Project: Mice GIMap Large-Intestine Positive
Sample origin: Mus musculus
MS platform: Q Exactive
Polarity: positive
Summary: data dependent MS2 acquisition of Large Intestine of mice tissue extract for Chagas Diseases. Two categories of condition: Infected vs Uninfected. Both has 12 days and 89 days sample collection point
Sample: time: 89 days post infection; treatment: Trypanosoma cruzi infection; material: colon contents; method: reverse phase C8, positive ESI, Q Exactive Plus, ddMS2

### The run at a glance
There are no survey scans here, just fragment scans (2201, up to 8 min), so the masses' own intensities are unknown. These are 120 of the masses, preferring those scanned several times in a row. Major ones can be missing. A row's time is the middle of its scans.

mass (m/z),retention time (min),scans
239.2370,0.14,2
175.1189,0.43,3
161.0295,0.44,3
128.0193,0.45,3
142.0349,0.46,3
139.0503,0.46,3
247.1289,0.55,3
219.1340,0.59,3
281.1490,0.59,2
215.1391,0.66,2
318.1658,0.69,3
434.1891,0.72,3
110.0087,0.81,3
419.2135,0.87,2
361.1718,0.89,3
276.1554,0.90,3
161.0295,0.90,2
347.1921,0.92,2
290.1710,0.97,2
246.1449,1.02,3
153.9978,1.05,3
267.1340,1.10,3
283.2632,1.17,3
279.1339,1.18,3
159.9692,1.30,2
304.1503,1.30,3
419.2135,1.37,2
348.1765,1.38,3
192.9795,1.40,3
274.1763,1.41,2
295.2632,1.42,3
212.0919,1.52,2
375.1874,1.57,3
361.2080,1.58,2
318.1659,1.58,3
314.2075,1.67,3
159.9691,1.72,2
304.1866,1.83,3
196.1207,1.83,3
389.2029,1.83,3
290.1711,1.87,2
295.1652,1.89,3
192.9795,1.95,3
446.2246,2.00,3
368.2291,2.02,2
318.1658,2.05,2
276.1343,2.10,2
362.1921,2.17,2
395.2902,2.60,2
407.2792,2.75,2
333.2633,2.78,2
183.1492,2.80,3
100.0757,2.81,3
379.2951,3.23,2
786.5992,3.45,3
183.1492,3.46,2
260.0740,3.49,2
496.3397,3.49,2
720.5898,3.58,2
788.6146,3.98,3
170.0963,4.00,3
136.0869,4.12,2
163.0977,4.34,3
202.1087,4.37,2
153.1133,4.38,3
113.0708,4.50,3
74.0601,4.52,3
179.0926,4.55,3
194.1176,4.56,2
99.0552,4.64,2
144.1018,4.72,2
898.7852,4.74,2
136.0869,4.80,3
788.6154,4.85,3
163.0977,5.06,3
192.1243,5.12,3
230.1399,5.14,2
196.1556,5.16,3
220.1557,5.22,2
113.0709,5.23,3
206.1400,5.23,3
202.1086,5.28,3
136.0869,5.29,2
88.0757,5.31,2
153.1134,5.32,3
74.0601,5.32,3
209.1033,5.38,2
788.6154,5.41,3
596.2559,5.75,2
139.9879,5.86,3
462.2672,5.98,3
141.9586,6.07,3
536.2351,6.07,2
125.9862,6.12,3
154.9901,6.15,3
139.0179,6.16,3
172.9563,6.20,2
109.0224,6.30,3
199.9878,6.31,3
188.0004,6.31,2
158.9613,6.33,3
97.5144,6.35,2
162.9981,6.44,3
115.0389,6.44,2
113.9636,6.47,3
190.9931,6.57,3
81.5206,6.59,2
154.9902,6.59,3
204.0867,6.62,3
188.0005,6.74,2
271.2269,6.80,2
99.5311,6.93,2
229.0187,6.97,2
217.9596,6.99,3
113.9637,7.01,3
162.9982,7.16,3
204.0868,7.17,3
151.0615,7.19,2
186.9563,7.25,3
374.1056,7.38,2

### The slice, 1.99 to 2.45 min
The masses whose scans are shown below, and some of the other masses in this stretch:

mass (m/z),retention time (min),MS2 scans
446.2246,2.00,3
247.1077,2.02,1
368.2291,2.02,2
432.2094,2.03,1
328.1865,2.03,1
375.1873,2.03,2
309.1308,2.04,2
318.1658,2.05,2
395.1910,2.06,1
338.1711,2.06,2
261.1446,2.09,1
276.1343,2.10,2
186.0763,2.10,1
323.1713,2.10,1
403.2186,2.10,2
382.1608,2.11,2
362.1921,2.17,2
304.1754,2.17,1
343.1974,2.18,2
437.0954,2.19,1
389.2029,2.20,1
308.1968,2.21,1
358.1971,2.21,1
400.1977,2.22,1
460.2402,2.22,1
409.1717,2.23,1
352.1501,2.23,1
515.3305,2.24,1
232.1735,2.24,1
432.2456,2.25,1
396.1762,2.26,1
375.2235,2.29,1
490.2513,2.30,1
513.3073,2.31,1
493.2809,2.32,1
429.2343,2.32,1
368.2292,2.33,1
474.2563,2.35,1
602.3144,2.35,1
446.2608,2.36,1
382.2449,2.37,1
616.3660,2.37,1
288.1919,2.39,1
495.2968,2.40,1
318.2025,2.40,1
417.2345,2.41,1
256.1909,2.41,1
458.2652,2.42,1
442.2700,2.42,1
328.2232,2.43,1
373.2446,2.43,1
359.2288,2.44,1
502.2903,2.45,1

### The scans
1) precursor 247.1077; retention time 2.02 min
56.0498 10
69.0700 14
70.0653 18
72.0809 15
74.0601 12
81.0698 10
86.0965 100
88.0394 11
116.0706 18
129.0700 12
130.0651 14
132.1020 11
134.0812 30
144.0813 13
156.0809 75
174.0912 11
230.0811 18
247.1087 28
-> Ion formula C13H15N2O3+; adduct and structure open. Estimated probability 0.99.
Annotated peaks:
  56.0498: C3H6N+ loss of C10H9NO3
  69.0700: C5H9+ loss of C8H6N2O3
  70.0653: C4H8N+ loss of C9H7NO3
  72.0809: C4H10N+ loss of C9H5NO3
  74.0601: C3H8NO+ loss of C10H7NO2
  81.0698: C6H9+ loss of C7H6N2O3
  88.0394: C3H6NO2+ loss of C10H9NO
  116.0706: C5H10NO2+ loss of C8H5NO
  129.0700: C10H9+ loss of C3H6N2O3
  130.0651: C9H8N+ loss of C4H7NO3
  144.0813: C10H10N+ loss of C3H5NO3
  156.0809: C11H10N+ loss of C2H5NO3
  174.0912: C11H12NO+ loss of C2H3NO2
  230.0811: C13H12NO3+ loss of NH3
  247.1087: C13H15N2O3+ precursor

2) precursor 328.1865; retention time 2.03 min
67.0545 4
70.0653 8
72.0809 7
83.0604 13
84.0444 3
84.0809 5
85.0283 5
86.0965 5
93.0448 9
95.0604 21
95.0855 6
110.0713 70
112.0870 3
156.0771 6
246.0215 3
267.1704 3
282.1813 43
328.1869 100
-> Level 3: related to the [M+H]+ ion of a known compound, CCCCCCCCC(=O)NC(Cc1c[nH]cn1)C(=O)O, with +O2 (+31.9898 Da). Formula C15H25N3O5, [M+H]+. Probably two more oxygens; the site is not known. Treat the relationship as a lead only.
Annotated peaks:
  70.0653: C4H8N+
  72.0809: C4H10N+
  83.0604: C4H7N2+
  84.0444: C4H6NO+
  84.0809: C5H10N+
  86.0965: C5H12N+
  93.0448: C5H5N2+
  95.0604: C5H7N2+
  110.0713: C5H8N3+
  112.0870: C5H10N3+
  156.0771: C6H10N3O2+ loss of C9H16O3
  267.1704: C14H23N2O3+ loss of CH3NO2
  282.1813: C14H24N3O3+ loss of CH2O2
  328.1869: C15H26N3O5+ precursor

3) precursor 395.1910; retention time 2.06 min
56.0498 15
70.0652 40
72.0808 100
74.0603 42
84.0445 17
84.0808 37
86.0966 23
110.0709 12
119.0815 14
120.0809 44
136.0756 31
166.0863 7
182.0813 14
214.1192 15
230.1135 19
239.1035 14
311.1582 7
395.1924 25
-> Likely formula C18H26N4O6 ([M+H]+, ion C18H27N4O6+). Estimated probability 0.93.
Annotated peaks:
  56.0498: C3H6N+
  70.0652: C4H8N+
  72.0808: C4H10N+
  74.0603: C3H8NO+
  84.0445: C4H6NO+
  84.0808: C5H10N+
  86.0966: C5H12N+
  110.0709: C5H8N3+
  119.0815: C4H11N2O2+
  120.0809: C8H10N+
  136.0756: C8H10NO+
  166.0863: C9H12NO2+
  182.0813: C9H12NO3+
  214.1192: C9H16N3O3+ loss of C9H11NO3
  230.1135: C9H16N3O4+ loss of C9H11NO2
  239.1035: C11H15N2O4+ loss of C7H12N2O2
  395.1924: C18H27N4O6+ precursor

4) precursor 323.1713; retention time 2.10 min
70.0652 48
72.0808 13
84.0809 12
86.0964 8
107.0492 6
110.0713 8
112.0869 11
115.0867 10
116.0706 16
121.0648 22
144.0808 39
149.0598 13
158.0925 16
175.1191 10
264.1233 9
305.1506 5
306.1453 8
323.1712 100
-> Likely formula C15H22N4O4 ([M+H]+, ion C15H23N4O4+). Estimated probability 0.89. Likely class: Carboxylic acids and derivatives.
Annotated peaks:
  70.0652: C4H8N+
  72.0808: C4H10N+
  84.0809: C5H10N+
  86.0964: C5H12N+
  107.0492: C7H7O+
  110.0713: C5H8N3+
  112.0869: C5H10N3+
  115.0867: C5H11N2O+
  116.0706: C5H10NO2+
  121.0648: C8H9O+
  144.0808: C10H10N+ loss of C5H13N3O4
  149.0598: C9H9O2+ loss of C6H14N4O2
  158.0925: C6H12N3O2+ loss of C9H11NO2
  175.1191: C6H15N4O2+ loss of C9H8O2
  264.1233: C14H18NO4+ loss of CH5N3
  306.1453: C15H20N3O4+ loss of NH3
  323.1712: C15H23N4O4+ precursor
Possible structures for C15H22N4O4 [M+H]+ (probability):
  N=C(N)NCCCC(NC(=O)CCc1cccc(O)c1)C(=O)O (in silico) (14%)
  N=C(N)NCCCC(NC(=O)CCc1ccccc1O)C(=O)O (in silico) (5%)
  none of these (81%)

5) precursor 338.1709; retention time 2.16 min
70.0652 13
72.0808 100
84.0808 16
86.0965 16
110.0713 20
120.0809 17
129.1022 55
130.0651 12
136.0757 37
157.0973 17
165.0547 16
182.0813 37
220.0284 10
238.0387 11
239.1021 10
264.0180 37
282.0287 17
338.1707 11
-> Likely formula C16H23N3O5 ([M+H]+, ion C16H24N3O5+). Estimated probability 0.99.
Annotated peaks:
  70.0652: C4H8N+
  72.0808: C4H10N+
  84.0808: C5H10N+
  86.0965: C5H12N+
  110.0713: C5H8N3+
  120.0809: C8H10N+
  129.1022: C6H13N2O+
  130.0651: C9H8N+
  136.0757: C8H10NO+
  157.0973: C7H13N2O2+ loss of C9H11NO3
  165.0547: C9H9O3+ loss of C7H15N3O2
  182.0813: C9H12NO3+ loss of C7H12N2O2
  239.1021: C11H15N2O4+ loss of C5H9NO
  338.1707: C16H24N3O5+ precursor
Possible structures for C16H23N3O5 [M+H]+ (probability):
  Val-Gly-Tyr, CC(C)C(N)C(=O)NCC(=O)NC(Cc1ccc(O)cc1)C(=O)O (47%)
  Gly-Val-Tyr, CC(C)C(NC(=O)CN)C(=O)NC(Cc1ccc(O)cc1)C(=O)O (7%)
  none of these (46%)

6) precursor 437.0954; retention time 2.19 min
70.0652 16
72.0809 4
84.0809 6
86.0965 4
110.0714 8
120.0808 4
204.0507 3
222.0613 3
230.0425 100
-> Ion formula probably C20H18N2NaO8+. Another ion of the same compound would help confirm this. Estimated probability 0.67.
Annotated peaks:
  70.0652: C4H8N+
  72.0809: C4H10N+
  84.0809: C5H10N+
  230.0425: C10H9NNaO4+

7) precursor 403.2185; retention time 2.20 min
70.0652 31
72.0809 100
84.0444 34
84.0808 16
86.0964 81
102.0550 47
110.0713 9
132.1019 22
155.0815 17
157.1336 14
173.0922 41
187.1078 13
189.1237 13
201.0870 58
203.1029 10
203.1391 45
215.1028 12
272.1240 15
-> Likely formula C17H30N4O7 ([M+H]+, ion C17H31N4O7+). Estimated probability 0.95.
Annotated peaks:
  70.0652: C4H8N+
  72.0809: C4H10N+
  84.0444: C4H6NO+
  84.0808: C5H10N+
  86.0964: C5H12N+
  102.0550: C4H8NO2+
  110.0713: C5H8N3+
  132.1019: C6H14NO2+
  155.0815: C7H11N2O2+
  157.1336: C8H17N2O+
  173.0922: C7H13N2O3+
  187.1078: C8H15N2O3+
  189.1237: C8H17N2O3+
  201.0870: C8H13N2O4+
  203.1029: C8H15N2O4+
  203.1391: C9H19N2O3+
  215.1028: C9H15N2O4+ loss of C8H16N2O3
  272.1240: C11H18N3O5+ loss of C6H13NO2

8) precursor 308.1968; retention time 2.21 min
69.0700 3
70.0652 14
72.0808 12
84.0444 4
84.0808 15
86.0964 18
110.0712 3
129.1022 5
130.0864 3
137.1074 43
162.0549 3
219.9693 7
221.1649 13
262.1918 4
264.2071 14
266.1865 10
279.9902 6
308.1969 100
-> Ion formula C16H26N3O3+; adduct and structure open. Estimated probability 0.99.
Annotated peaks:
  69.0700: C5H9+
  70.0652: C4H8N+
  72.0808: C4H10N+
  84.0444: C4H6NO+
  84.0808: C5H10N+
  86.0964: C5H12N+
  110.0712: C5H8N3+ loss of C11H18O3
  129.1022: C6H13N2O+ loss of C10H13NO2
  130.0864: C6H12NO2+ loss of C10H14N2O
  137.1074: C8H13N2+ loss of C8H13NO3
  162.0549: C9H8NO2+ loss of C7H18N2O
  221.1649: C13H21N2O+ loss of C3H5NO2
  262.1918: C15H24N3O+ loss of CH2O2
  264.2071: C15H26N3O+ loss of CO2
  266.1865: C14H24N3O2+ loss of C2H2O
  308.1969: C16H26N3O3+ precursor

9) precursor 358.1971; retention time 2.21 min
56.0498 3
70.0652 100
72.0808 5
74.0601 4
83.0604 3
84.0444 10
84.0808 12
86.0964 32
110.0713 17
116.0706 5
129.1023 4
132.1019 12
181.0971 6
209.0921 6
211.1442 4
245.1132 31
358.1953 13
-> Likely formula C16H27N3O6 ([M+H]+, ion C16H28N3O6+). Estimated probability 0.94. Likely class: Carboxylic acids and derivatives.
Annotated peaks:
  70.0652: C4H8N+
  72.0808: C4H10N+
  74.0601: C3H8NO+
  84.0444: C4H6NO+
  84.0808: C5H10N+
  86.0964: C5H12N+
  110.0713: C5H8N3+
  116.0706: C5H10NO2+
  132.1019: C6H14NO2+
  181.0971: C9H13N2O2+ loss of C7H15NO4
  209.0921: C10H13N2O3+ loss of C6H15NO3
  245.1132: C10H17N2O5+ loss of C6H11NO
  358.1953: C16H28N3O6+ precursor
Possible structures for C16H27N3O6 [M+H]+ (probability):
  Pro-Glu-Ile, CCC(C)C(NC(=O)C(CCC(=O)O)NC(=O)C1CCCN1)C(=O)O (12%)
  Glu-Ile-Pro, CCC(C)C(NC(=O)C(N)CCC(=O)O)C(=O)N1CCCC1C(=O)O (3%)
  none of these (85%)

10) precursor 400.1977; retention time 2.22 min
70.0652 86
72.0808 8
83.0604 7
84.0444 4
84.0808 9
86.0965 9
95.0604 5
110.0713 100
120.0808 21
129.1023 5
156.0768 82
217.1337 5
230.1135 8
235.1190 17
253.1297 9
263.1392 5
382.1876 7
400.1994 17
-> [M+H]+ of C20H25N5O4; a weak lead is NC(Cc1cnc[nH]1)C(=O)N1CCCC1C(=O)NC(Cc1ccccc1)C(=O)O or something close to it. Estimated probability 0.52.
Annotated peaks:
  70.0652: C4H8N+
  72.0808: C4H10N+
  83.0604: C4H7N2+
  84.0444: C4H6NO+
  84.0808: C5H10N+
  86.0965: C5H12N+
  95.0604: C5H7N2+
  110.0713: C5H8N3+
  120.0808: C8H10N+
  129.1023: C6H13N2O+
  156.0768: C6H10N3O2+
  217.1337: C13H17N2O+ loss of C7H9N3O3
  230.1135: C9H16N3O4+ loss of C11H10N2
  235.1190: C11H15N4O2+ loss of C9H11NO2
  253.1297: C11H17N4O3+ loss of C9H9NO
  263.1392: C14H19N2O3+ loss of C6H7N3O
  382.1876: C20H24N5O3+ loss of H2O
  400.1994: C20H26N5O4+ precursor
Possible structures for C20H25N5O4 [M+H]+ (probability):
  NC(Cc1cnc[nH]1)C(=O)N1CCCC1C(=O)NC(Cc1ccccc1)C(=O)O (38%)
  O=C(O)C(Cc1ccccc1)NC(=O)C(Cc1cnc[nH]1)NC(=O)C1CCCN1 (6%)
  O=C(O)C(Cc1cnc[nH]1)NC(=O)C(Cc1ccccc1)NC(=O)C1CCCN1 (4%)
  none of these (52%)

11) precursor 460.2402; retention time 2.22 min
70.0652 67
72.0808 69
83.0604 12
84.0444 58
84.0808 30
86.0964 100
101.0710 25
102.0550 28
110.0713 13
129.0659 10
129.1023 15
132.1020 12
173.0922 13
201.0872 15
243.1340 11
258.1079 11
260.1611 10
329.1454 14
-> Likely formula C19H33N5O8 ([M+H]+, ion C19H34N5O8+). Estimated probability 0.93.
Annotated peaks:
  70.0652: C4H8N+
  72.0808: C4H10N+
  83.0604: C4H7N2+
  84.0444: C4H6NO+
  84.0808: C5H10N+
  86.0964: C5H12N+
  101.0710: C4H9N2O+
  102.0550: C4H8NO2+
  110.0713: C5H8N3+
  129.0659: C5H9N2O2+
  129.1023: C6H13N2O+
  132.1020: C6H14NO2+
  173.0922: C7H13N2O3+
  201.0872: C8H13N2O4+
  243.1340: C11H19N2O4+
  258.1079: C10H16N3O5+
  260.1611: C11H22N3O4+
  329.1454: C13H21N4O6+ loss of C6H13NO2

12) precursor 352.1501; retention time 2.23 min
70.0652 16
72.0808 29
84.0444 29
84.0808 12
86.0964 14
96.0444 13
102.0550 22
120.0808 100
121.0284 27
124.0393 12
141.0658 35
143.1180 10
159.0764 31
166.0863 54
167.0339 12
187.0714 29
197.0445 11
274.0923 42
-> [M+H]+ of C16H21N3O6; a weak lead is Ala-Asp-Phe, CC(N)C(=O)NC(CC(=O)O)C(=O)NC(Cc1ccccc1)C(=O)O or something close to it. Estimated probability 0.62.
Annotated peaks:
  70.0652: C4H8N+
  72.0808: C4H10N+
  84.0444: C4H6NO+
  84.0808: C5H10N+
  86.0964: C5H12N+
  96.0444: C5H6NO+
  102.0550: C4H8NO2+
  120.0808: C8H10N+
  121.0284: C7H5O2+
  124.0393: C6H6NO2+
  141.0658: C6H9N2O2+
  143.1180: C7H15N2O+
  159.0764: C6H11N2O3+ loss of C10H11NO3
  166.0863: C9H12NO2+ loss of C7H10N2O4
  167.0339: C8H7O4+ loss of C8H15N3O2
  187.0714: C7H11N2O4+ loss of C9H11NO2
  197.0445: C9H9O5+ loss of C7H13N3O

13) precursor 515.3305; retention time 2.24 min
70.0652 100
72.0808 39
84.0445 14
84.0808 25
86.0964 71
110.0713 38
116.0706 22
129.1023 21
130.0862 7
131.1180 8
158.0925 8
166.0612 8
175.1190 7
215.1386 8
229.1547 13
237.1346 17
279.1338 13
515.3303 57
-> Ion formula probably C22H43N8O6+. Estimated probability 0.52.
Annotated peaks:
  70.0652: C4H8N+
  72.0808: C4H10N+
  84.0445: C4H6NO+
  84.0808: C5H10N+
  86.0964: C5H12N+
  110.0713: C5H8N3+
  116.0706: C5H10NO2+
  129.1023: C6H13N2O+
  130.0862: C6H12NO2+
  131.1180: C6H15N2O+
  158.0925: C6H12N3O2+
  166.0612: C7H8N3O2+
  175.1190: C6H15N4O2+
  215.1386: C10H19N2O3+
  229.1547: C11H21N2O3+
  237.1346: C11H17N4O2+
  279.1338: C14H19N2O4+
  515.3303: C22H43N8O6+ precursor

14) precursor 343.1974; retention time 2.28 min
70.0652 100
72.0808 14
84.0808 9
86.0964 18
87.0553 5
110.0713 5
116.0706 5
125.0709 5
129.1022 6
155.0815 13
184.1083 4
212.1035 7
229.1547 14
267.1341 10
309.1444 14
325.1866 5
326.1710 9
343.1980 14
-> Likely formula C15H26N4O5 ([M+H]+, ion C15H27N4O5+). Estimated probability 0.98.
Annotated peaks:
  70.0652: C4H8N+
  72.0808: C4H10N+
  84.0808: C5H10N+
  86.0964: C5H12N+
  87.0553: C3H7N2O+
  110.0713: C5H8N3+
  116.0706: C5H10NO2+
  125.0709: C6H9N2O+
  129.1022: C6H13N2O+
  155.0815: C7H11N2O2+ loss of C8H16N2O3
  212.1035: C9H14N3O3+ loss of C6H13NO2
  229.1547: C11H21N2O3+ loss of C4H6N2O2
  267.1341: C13H19N2O4+ loss of C2H8N2O
  325.1866: C15H25N4O4+ loss of H2O
  326.1710: C15H24N3O5+ loss of NH3
  343.1980: C15H27N4O5+ precursor
Possible structures for C15H26N4O5 [M+H]+ (probability):
  Asn-Ile-Pro, CCC(C)C(NC(=O)C(N)CC(N)=O)C(=O)N1CCCC1C(=O)O (12%)
  Asn-Leu-Pro, CC(C)CC(NC(=O)C(N)CC(N)=O)C(=O)N1CCCC1C(=O)O (5%)
  none of these (83%)

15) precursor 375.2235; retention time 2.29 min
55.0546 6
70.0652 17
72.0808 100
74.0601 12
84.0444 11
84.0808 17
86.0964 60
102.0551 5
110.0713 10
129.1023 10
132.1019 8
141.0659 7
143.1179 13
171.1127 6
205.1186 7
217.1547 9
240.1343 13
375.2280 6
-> Comes out with scan 9, and the two masses fit one molecule, C16H27N3O6, as [M+H]+ there and [M+NH4]+ here. So this ion is probably C16H31N4O6+.
Annotated peaks:
  55.0546: C4H7+
  70.0652: C4H8N+
  72.0808: C4H10N+
  74.0601: C3H8NO+
  84.0444: C4H6NO+
  84.0808: C5H10N+
  86.0964: C5H12N+
  102.0551: C4H8NO2+
  110.0713: C5H8N3+
  129.1023: C6H13N2O+
  132.1019: C6H14NO2+
  141.0659: C6H9N2O2+
  143.1179: C7H15N2O+
  171.1127: C8H15N2O2+
  205.1186: C8H17N2O4+ loss of C8H14N2O2
  217.1547: C10H21N2O3+ loss of C6H10N2O3
  240.1343: C11H18N3O3+ loss of C5H13NO3
  375.2280: C16H31N4O6+ precursor

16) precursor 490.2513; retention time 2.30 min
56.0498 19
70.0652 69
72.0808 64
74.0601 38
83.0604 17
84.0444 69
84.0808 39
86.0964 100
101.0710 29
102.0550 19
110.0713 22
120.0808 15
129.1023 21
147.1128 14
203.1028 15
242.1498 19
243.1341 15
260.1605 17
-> Ion formula probably C20H36N5O9+. Estimated probability 0.53.
Annotated peaks:
  56.0498: C3H6N+
  70.0652: C4H8N+
  72.0808: C4H10N+
  74.0601: C3H8NO+
  83.0604: C4H7N2+
  84.0444: C4H6NO+
  84.0808: C5H10N+
  86.0964: C5H12N+
  101.0710: C4H9N2O+
  102.0550: C4H8NO2+
  110.0713: C5H8N3+
  120.0808: C8H10N+
  129.1023: C6H13N2O+
  147.1128: C6H15N2O2+
  203.1028: C8H15N2O4+
  242.1498: C11H20N3O3+
  243.1341: C11H19N2O4+
  260.1605: C11H22N3O4+

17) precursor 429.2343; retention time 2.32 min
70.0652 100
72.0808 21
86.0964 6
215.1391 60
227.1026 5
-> Likely formula C19H32N4O7 ([M+H]+, ion C19H33N4O7+). Estimated probability 0.99. Likely class: Polypeptides.
Annotated peaks:
  70.0652: C4H8N+
  72.0808: C4H10N+
  86.0964: C5H12N+
  215.1391: C10H19N2O3+
  227.1026: C10H15N2O4+
Possible structures for C19H32N4O7 [M+H]+ (probability):
  CC(C)C(N)C(=O)NC(CC(=O)O)C(=O)N1CCCC1C(=O)NC(C(=O)O)C(C)C (in silico) (22%)
  none of these (78%)

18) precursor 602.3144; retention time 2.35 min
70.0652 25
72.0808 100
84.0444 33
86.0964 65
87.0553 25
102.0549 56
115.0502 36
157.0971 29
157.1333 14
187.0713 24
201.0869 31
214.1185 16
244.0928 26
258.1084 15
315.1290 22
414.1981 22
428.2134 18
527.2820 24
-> Likely formula C25H43N7O10 ([M+H]+, ion C25H44N7O10+). Estimated probability 0.98.
Annotated peaks:
  70.0652: C4H8N+
  72.0808: C4H10N+
  84.0444: C4H6NO+
  86.0964: C5H12N+
  87.0553: C3H7N2O+
  102.0549: C4H8NO2+
  115.0502: C4H7N2O2+
  157.0971: C7H13N2O2+
  157.1333: C8H17N2O+
  187.0713: C7H11N2O4+
  201.0869: C8H13N2O4+
  214.1185: C9H16N3O3+
  244.0928: C9H14N3O5+
  258.1084: C10H16N3O5+
  414.1981: C17H28N5O7+ loss of C8H16N2O3
  428.2134: C18H30N5O7+ loss of C7H14N2O3
  527.2820: C23H39N6O8+ loss of C2H5NO2

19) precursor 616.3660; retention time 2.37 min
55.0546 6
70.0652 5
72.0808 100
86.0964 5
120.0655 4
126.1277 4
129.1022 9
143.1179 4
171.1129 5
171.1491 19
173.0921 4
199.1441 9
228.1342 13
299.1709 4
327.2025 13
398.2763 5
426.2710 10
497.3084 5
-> Likely formula C27H49N7O9 ([M+H]+, ion C27H50N7O9+). Estimated probability 0.97.
Annotated peaks:
  55.0546: C4H7+
  70.0652: C4H8N+
  72.0808: C4H10N+
  86.0964: C5H12N+
  120.0655: C4H10NO3+
  129.1022: C6H13N2O+
  143.1179: C7H15N2O+
  171.1129: C8H15N2O2+
  171.1491: C9H19N2O+
  199.1441: C10H19N2O2+
  228.1342: C10H18N3O3+
  497.3084: C23H41N6O6+ loss of C4H9NO3
Possible structures for C27H49N7O9 [M+H]+ (probability):
  CC(NC(=O)C(NC(=O)CNC(=O)C(C)NC(=O)C(NC(=O)C(N)C(C)C)C(C)C)C(C)C)C(=O)NC(C(=O)O)C(C)O (in silico) (11%)
  none of these (89%)

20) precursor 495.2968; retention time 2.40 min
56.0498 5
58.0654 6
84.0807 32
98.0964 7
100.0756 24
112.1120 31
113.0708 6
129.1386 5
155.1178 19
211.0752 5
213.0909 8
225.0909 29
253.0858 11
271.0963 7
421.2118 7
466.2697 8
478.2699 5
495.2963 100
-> Likely formula C28H38N4O4 ([M+H]+, ion C28H39N4O4+). Estimated probability 0.97. Likely class: Macrolactams.
Annotated peaks:
  56.0498: C3H6N+
  58.0654: C3H8N+
  84.0807: C5H10N+
  98.0964: C6H12N+
  100.0756: C5H10NO+
  112.1120: C7H14N+
  113.0708: C5H9N2O+
  129.1386: C7H17N2+
  155.1178: C8H15N2O+
  211.0752: C14H11O2+
  213.0909: C14H13O2+
  225.0909: C15H13O2+
  253.0858: C16H13O3+
  271.0963: C16H15O4+
  421.2118: C25H29N2O4+ loss of C3H10N2
  466.2697: C27H36N3O4+ loss of CH3N
  478.2699: C28H36N3O4+ loss of NH3
  495.2963: C28H39N4O4+ precursor
Possible structures for C28H38N4O4 [M+H]+ (probability):
  O=C1CC2NCCCNCCCCN(CCCN1)C(=O)CCc1ccc(O)c(c1)Oc1ccc2cc1 (in silico) (17%)
  O=C1CC2NCCCNCCCCN(CCCN1)C(=O)C(Cc1ccc(O)cc1)c1cc2ccc1O (in silico) (3%)
  none of these (80%)

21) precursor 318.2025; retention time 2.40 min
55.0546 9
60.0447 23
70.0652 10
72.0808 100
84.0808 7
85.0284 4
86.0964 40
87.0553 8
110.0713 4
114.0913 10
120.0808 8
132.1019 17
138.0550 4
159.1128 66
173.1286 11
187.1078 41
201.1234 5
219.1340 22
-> Likely formula C14H27N3O5 ([M+H]+, ion C14H28N3O5+). Estimated probability 0.98. Likely class: Polypeptides.
Annotated peaks:
  55.0546: C4H7+
  60.0447: C2H6NO+
  70.0652: C4H8N+
  72.0808: C4H10N+
  84.0808: C5H10N+
  85.0284: C4H5O2+
  86.0964: C5H12N+
  87.0553: C3H7N2O+
  110.0713: C5H8N3+
  114.0913: C6H12NO+
  120.0808: C8H10N+
  132.1019: C6H14NO2+ loss of C8H14N2O3
  138.0550: C7H8NO2+
  159.1128: C7H15N2O2+ loss of C7H13NO3
  173.1286: C8H17N2O2+ loss of C6H11NO3
  187.1078: C8H15N2O3+ loss of C6H13NO2
  201.1234: C9H17N2O3+ loss of C5H11NO2
  219.1340: C9H19N2O4+ loss of C5H9NO

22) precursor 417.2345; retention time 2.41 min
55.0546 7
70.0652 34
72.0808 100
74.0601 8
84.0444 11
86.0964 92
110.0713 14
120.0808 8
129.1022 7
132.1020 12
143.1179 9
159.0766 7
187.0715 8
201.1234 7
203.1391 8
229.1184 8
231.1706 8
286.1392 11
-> Likely formula C18H32N4O7 ([M+H]+, ion C18H33N4O7+). Estimated probability 0.99.
Annotated peaks:
  55.0546: C4H7+
  70.0652: C4H8N+
  72.0808: C4H10N+
  74.0601: C3H8NO+
  84.0444: C4H6NO+
  86.0964: C5H12N+
  110.0713: C5H8N3+
  120.0808: C8H10N+
  129.1022: C6H13N2O+
  132.1020: C6H14NO2+
  143.1179: C7H15N2O+
  159.0766: C6H11N2O3+
  187.0715: C7H11N2O4+
  201.1234: C9H17N2O3+
  203.1391: C9H19N2O3+
  229.1184: C10H17N2O4+ loss of C8H16N2O3
  231.1706: C11H23N2O3+ loss of C7H10N2O4
  286.1392: C12H20N3O5+ loss of C6H13NO2

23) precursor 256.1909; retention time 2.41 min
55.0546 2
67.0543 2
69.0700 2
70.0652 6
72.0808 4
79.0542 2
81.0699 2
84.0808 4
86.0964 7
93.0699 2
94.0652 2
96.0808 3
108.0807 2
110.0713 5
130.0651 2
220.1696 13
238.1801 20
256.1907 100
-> Ion formula C14H26NO3+; adduct and structure open. Estimated probability 0.98.
Annotated peaks:
  55.0546: C4H7+
  67.0543: C5H7+ loss of C9H19NO3
  69.0700: C5H9+ loss of C9H17NO3
  70.0652: C4H8N+ loss of C10H18O3
  72.0808: C4H10N+ loss of C10H16O3
  79.0542: C6H7+ loss of C8H19NO3
  81.0699: C6H9+ loss of C8H17NO3
  84.0808: C5H10N+ loss of C9H16O3
  86.0964: C5H12N+ loss of C9H14O3
  93.0699: C7H9+ loss of C7H17NO3
  94.0652: C6H8N+ loss of C8H18O3
  96.0808: C6H10N+ loss of C8H16O3
  108.0807: C7H10N+ loss of C7H16O3
  130.0651: C9H8N+
  220.1696: C14H22NO+ loss of 2 H2O
  238.1801: C14H24NO2+ loss of H2O
  256.1907: C14H26NO3+ precursor

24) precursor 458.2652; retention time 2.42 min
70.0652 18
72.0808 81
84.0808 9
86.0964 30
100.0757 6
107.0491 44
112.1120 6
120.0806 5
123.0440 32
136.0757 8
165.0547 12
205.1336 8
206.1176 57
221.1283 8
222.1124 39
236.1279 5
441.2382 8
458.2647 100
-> Likely formula C25H35N3O5 ([M+H]+, ion C25H36N3O5+). Estimated probability 0.95. Likely class: Phenols.
Annotated peaks:
  70.0652: C4H8N+
  72.0808: C4H10N+
  84.0808: C5H10N+
  86.0964: C5H12N+
  100.0757: C5H10NO+
  107.0491: C7H7O+
  112.1120: C7H14N+
  120.0806: C8H10N+
  123.0440: C7H7O2+
  136.0757: C8H10NO+
  165.0547: C9H9O3+
  205.1336: C12H17N2O+
  206.1176: C12H16NO2+
  221.1283: C12H17N2O2+
  222.1124: C12H16NO3+
  236.1279: C13H18NO3+
  441.2382: C25H33N2O5+ loss of NH3
  458.2647: C25H36N3O5+ precursor

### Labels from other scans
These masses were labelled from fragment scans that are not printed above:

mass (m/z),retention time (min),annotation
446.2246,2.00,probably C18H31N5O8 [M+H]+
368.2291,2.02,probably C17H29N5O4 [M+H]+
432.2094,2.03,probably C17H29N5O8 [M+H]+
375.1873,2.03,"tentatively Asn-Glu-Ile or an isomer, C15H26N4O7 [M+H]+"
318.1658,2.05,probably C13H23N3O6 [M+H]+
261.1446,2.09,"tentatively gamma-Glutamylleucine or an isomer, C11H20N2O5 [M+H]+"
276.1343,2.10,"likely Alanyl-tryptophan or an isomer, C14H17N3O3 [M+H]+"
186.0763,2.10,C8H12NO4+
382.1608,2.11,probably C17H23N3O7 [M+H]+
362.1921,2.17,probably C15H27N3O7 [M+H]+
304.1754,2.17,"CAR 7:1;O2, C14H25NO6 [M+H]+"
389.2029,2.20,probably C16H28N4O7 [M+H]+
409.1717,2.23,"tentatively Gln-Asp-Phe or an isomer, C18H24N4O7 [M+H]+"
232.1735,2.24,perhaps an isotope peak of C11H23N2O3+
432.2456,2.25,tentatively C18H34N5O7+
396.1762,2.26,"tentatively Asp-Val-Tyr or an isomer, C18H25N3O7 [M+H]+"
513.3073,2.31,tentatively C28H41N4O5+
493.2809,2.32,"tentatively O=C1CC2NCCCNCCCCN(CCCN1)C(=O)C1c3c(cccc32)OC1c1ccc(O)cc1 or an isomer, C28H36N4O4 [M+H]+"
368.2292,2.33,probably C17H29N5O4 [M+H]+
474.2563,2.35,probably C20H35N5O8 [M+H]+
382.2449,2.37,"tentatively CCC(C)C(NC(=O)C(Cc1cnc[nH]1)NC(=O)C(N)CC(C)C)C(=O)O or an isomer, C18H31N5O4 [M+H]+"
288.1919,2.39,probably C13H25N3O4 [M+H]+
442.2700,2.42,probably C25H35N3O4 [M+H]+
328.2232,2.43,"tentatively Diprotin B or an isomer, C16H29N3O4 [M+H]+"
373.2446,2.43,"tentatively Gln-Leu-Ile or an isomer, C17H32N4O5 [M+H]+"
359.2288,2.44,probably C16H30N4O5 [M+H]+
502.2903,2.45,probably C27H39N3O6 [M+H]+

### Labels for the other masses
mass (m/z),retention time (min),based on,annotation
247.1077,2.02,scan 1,C13H15N2O3+
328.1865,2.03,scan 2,probably C15H25N3O5 [M+H]+
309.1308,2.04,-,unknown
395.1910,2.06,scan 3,probably C18H26N4O6 [M+H]+
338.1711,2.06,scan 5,probably C16H23N3O5 [M+H]+
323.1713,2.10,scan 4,probably C15H22N4O4 [M+H]+
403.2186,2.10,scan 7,probably C17H30N4O7 [M+H]+
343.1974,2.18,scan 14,probably C15H26N4O5 [M+H]+
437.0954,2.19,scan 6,tentatively C20H18N2NaO8+
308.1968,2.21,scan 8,C16H26N3O3+
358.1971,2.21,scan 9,probably C16H27N3O6 [M+H]+
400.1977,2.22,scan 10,"tentatively NC(Cc1cnc[nH]1)C(=O)N1CCCC1C(=O)NC(Cc1ccccc1)C(=O)O or an isomer, C20H25N5O4 [M+H]+"
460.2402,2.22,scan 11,probably C19H33N5O8 [M+H]+
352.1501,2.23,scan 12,"tentatively Ala-Asp-Phe or an isomer, C16H21N3O6 [M+H]+"
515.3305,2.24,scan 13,tentatively C22H43N8O6+
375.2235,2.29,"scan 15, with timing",probably [M+NH4]+ of the molecule that gives 358.1971 (C16H27N3O6)
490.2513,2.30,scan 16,tentatively C20H36N5O9+
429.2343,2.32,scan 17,probably C19H32N4O7 [M+H]+
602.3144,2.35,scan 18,probably C25H43N7O10 [M+H]+
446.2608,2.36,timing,probably [M+NH4]+ of the molecule that gives 429.2343 (C19H32N4O7)
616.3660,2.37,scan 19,probably C27H49N7O9 [M+H]+
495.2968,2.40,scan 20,probably C28H38N4O4 [M+H]+
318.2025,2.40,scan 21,probably C14H27N3O5 [M+H]+
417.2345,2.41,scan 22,probably C18H32N4O7 [M+H]+
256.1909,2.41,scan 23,C14H26NO3+
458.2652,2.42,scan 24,probably C25H35N3O5 [M+H]+

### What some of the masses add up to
- At 2.21 min, 2 masses probably come from one molecule, C16H27N3O6: 358.1971 [M+H]+ and 375.2235 [M+NH4]+.
- At 2.32 min, 2 masses probably come from one molecule, C19H32N4O7: 429.2343 [M+H]+ and 446.2608 [M+NH4]+.